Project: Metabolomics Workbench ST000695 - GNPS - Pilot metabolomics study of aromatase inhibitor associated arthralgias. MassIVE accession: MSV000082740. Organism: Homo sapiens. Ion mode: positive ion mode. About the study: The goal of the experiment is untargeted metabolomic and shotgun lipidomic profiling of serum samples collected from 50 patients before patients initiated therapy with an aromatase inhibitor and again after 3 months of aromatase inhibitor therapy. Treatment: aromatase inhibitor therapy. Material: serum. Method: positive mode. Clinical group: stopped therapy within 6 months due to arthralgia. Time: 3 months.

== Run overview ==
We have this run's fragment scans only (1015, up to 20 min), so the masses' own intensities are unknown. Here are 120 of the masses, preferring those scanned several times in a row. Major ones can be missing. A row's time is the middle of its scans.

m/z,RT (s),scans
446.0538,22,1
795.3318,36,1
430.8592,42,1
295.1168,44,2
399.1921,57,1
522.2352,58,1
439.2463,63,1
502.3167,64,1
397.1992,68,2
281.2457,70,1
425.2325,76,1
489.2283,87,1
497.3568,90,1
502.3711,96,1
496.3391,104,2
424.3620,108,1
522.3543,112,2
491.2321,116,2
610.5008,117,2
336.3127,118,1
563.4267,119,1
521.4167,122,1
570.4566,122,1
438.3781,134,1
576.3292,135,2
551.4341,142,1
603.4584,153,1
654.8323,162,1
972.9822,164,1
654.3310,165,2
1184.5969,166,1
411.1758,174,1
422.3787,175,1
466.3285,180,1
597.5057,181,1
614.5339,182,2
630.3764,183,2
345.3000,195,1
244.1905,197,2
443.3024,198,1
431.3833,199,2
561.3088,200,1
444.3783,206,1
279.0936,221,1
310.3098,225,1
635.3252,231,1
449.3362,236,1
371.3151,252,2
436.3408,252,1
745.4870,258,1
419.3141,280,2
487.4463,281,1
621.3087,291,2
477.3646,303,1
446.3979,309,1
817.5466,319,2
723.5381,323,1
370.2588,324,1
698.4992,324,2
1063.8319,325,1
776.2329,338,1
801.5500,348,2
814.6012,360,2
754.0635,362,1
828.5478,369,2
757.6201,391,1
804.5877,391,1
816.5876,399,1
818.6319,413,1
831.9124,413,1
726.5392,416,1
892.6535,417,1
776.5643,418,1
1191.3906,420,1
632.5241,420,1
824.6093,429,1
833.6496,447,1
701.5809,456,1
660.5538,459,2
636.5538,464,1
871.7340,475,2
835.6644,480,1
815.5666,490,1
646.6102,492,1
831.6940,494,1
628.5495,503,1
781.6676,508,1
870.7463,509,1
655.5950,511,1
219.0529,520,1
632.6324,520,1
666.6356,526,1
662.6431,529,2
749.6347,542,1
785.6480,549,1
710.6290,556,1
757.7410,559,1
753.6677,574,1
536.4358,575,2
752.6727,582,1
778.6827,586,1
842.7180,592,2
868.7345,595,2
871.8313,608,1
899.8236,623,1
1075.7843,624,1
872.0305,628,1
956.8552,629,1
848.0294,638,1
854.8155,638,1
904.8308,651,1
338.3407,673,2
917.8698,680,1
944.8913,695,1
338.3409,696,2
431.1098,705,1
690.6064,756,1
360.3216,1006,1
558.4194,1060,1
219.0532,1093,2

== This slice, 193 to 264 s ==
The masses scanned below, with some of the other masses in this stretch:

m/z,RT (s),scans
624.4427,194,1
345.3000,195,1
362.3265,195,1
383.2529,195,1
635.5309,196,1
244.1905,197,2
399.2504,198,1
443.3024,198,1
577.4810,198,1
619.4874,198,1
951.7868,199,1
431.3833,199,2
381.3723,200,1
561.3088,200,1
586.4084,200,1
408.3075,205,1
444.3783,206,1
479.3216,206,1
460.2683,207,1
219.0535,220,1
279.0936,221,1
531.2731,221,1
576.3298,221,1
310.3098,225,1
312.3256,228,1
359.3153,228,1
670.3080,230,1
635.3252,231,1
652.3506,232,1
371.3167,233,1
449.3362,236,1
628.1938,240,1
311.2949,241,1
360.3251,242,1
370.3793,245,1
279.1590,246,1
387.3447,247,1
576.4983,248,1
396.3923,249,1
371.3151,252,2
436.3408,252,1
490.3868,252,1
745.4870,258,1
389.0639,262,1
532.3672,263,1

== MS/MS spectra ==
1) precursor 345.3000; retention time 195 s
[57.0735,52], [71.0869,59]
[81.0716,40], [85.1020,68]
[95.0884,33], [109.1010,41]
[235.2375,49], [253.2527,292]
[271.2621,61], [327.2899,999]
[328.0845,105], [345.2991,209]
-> Tentatively the lipid MG 17:0 (C20H40O4, [M+H]+). (p = 0.62)

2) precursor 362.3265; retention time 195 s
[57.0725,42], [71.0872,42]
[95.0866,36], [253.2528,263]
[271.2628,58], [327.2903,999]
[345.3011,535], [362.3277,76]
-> Comes out with scan 1, and the two masses fit one molecule, C20H40O4, as [M+H]+ there and [M+NH4]+ here. Likely the lipid MG 17:0 (C20H40O4, [M+NH4]+). (p = 0.83)

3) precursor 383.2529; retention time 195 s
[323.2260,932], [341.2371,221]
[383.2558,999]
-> Appears at about the same time as scan 2, and the two masses fit one molecule, C20H40O4, as [M+NH4]+ there and [M+K]+ here. So this ion is probably C20H40KO4+.

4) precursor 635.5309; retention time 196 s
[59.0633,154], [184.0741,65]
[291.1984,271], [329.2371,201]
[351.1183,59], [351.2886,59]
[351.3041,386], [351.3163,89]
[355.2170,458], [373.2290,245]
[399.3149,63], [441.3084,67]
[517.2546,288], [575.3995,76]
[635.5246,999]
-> Tentative composition C38H71N2O5+. Another ion of the same compound would help confirm this.

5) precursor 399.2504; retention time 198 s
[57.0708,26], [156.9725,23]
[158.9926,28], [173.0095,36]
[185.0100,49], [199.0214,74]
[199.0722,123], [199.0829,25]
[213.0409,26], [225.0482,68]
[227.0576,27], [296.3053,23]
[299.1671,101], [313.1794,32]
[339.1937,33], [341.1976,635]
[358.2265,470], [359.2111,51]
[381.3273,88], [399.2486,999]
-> Tentative composition C18H40O7P+. This scan alone may not settle the call.

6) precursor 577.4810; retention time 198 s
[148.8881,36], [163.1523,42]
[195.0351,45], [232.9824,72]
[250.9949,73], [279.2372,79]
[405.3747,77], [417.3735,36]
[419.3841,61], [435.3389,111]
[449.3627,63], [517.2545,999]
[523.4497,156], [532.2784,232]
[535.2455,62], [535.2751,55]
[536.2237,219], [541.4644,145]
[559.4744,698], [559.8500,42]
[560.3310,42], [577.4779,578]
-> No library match. No formula scored well. Neutral losses: H2O to 559.4744, 2 H2O to 541.4644, 3 H2O to 523.4497.

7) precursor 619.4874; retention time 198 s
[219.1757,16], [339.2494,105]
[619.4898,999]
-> C36H68NaO6+; most likely C36H68O6 as [M+Na]+. No structure assigned. Another ion of the same compound would help confirm this. (p = 0.84)

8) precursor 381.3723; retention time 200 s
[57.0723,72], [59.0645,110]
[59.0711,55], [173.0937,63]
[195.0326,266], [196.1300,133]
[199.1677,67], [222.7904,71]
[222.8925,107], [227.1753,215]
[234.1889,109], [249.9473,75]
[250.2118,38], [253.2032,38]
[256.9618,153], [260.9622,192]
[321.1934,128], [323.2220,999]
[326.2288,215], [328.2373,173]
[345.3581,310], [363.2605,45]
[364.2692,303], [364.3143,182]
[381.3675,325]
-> Tentative composition C25H49O2+. This scan alone may not settle the call.

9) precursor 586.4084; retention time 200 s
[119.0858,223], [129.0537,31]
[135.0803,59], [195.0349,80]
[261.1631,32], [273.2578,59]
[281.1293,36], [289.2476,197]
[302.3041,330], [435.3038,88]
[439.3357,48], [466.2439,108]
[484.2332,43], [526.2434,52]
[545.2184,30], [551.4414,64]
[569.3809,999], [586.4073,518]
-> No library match. Ranked ion formulas (unconfirmed): C32H58N3NaO3P+, score 0.19. Small ions: 119.0858 C9H11+.

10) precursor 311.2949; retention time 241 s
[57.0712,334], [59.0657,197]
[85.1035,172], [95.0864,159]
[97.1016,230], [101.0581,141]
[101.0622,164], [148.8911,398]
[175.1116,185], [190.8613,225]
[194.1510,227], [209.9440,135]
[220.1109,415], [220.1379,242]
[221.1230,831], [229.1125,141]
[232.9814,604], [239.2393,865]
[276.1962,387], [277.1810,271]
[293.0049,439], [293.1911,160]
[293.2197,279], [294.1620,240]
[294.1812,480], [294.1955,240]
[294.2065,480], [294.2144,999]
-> Tentative composition C20H39O2+. This scan alone may not settle the call.

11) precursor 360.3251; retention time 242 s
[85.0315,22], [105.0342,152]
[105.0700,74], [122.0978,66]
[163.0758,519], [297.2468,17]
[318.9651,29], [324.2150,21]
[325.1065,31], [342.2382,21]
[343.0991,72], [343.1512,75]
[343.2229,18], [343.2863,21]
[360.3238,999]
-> Ion formula C24H42NO+; adduct and structure open.

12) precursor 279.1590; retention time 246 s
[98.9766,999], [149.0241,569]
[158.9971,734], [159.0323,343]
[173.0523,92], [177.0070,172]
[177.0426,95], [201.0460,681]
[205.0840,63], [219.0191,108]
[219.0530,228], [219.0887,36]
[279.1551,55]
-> Likely calcium adduct ion: CaC10H27N2O4+. (p = 0.73)

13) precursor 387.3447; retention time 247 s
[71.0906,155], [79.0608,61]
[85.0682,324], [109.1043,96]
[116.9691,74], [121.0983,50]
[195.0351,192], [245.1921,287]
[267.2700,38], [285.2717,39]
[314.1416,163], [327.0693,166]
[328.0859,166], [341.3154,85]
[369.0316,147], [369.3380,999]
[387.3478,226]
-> Tentative composition C23H47O4+.

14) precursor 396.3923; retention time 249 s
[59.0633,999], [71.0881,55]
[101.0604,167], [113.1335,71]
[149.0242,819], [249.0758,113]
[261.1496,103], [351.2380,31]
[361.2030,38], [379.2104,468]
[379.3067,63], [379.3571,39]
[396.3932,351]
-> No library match. No formula scored well. Small ions: 113.1335 C8H17+, 101.0604 C5H9O2+.

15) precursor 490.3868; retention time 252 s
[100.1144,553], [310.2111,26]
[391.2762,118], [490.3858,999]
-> Tentative composition C30H52NO4+. This scan alone may not settle the call.

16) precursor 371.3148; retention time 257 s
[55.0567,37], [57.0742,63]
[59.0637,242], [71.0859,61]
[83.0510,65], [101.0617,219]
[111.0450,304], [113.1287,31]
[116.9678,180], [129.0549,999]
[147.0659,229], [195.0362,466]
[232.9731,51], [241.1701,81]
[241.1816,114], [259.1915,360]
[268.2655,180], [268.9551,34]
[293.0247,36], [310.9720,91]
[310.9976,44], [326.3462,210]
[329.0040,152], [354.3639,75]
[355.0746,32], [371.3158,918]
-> Likely Di(2-ethylhexyl) adipate, CCCCC(CC)COC(=O)CCCCC(=O)OCC(CC)CCCC (C22H42O4, [M+H]+). (p = 0.74). Likely class: Fatty Acyls.
Chance of each structure for C22H42O4 [M+H]+: 0.74 Di(2-ethylhexyl) adipate, CCCCC(CC)COC(=O)CCCCC(=O)OCC(CC)CCCC | 0.05 Dioctyl adipate, CCCCCCCCOC(=O)CCCCC(=O)OCCCCCCCC | 0.21 not listed

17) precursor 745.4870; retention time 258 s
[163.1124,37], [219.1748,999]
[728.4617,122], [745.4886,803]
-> [M+NH4]+ of C44H61N3O6; best candidate, uncertain: CC(C)(C)c1cc(Cn2c(=O)n(Cc3cc(C(C)(C)C)c(O)c(C(C)(C)C)c3)c(=O)n(Cc3cc(C(C)(C)C)c(O)c(C(C)(C)C)c3)c2=O)ccc1O. (p = 0.67). Likely class: Benzene and substituted derivatives.
Chance of each structure for C44H61N3O6 [M+NH4]+: 0.67 CC(C)(C)c1cc(Cn2c(=O)n(Cc3cc(C(C)(C)C)c(O)c(C(C)(C)C)c3)c(=O)n(Cc3cc(C(C)(C)C)c(O)c(C(C)(C)C)c3)c2=O)ccc1O | 0.33 not listed

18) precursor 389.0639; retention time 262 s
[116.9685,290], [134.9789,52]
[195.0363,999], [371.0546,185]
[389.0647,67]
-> Possibly a dimer of the ion at 195.0363. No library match. No formula scored well. Neutral losses: H2O to 371.0546.

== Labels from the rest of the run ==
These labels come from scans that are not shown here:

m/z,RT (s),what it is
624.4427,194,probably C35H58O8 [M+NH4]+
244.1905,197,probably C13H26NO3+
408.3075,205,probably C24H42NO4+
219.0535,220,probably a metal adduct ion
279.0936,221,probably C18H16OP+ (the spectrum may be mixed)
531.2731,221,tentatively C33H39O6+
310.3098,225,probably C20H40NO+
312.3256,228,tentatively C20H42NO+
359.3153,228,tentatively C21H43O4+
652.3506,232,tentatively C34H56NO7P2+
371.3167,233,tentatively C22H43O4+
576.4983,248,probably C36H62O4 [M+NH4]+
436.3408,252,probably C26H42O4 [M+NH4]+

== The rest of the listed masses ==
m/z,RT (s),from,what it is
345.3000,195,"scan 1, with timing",probably [M+H]+ of the molecule that gives 362.3265 (likely MG 17:0)
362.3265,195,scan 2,"likely MG 17:0, C20H40O4 [M+NH4]+"
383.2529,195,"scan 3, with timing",probably [M+K]+ of the molecule that gives 362.3265 (likely MG 17:0)
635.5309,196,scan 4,tentatively C38H71N2O5+
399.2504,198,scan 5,tentatively C18H40O7P+
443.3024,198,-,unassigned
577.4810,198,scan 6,unassigned
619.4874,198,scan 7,probably C36H68O6 [M+Na]+
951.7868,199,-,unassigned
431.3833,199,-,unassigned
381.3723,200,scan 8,tentatively C25H49O2+
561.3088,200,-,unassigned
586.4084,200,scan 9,unassigned
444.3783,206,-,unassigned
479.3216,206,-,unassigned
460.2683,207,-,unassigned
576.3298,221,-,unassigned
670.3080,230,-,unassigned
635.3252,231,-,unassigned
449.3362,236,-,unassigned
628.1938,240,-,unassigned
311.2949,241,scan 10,tentatively C20H39O2+
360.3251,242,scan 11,probably C24H42NO+
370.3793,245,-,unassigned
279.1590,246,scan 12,probably a calcium adduct ion
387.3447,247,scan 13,tentatively C23H47O4+
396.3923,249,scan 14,unassigned
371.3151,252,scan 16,"likely Di(2-ethylhexyl) adipate, C22H42O4 [M+H]+, usually a lab contaminant"
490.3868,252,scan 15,tentatively C30H52NO4+
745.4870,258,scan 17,"tentatively CC(C)(C)c1cc(Cn2c(=O)n(Cc3cc(C(C)(C)C)c(O)c(C(C)(C)C)c3)c(=O)n(Cc3cc(C(C)(C)C)c(O)c(C(C)(C)C)c3)c2=O)ccc1O, C44H61N3O6 [M+NH4]+, usually a lab contaminant"
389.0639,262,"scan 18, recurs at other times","unassigned (perhaps background, or a peak's tail)"
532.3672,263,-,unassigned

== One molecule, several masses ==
- At 195 s, 3 masses probably come from one molecule, likely MG 17:0 (C20H40O4): 362.3265 [M+NH4]+, 345.3000 [M+H]+ and 383.2529 [M+K]+.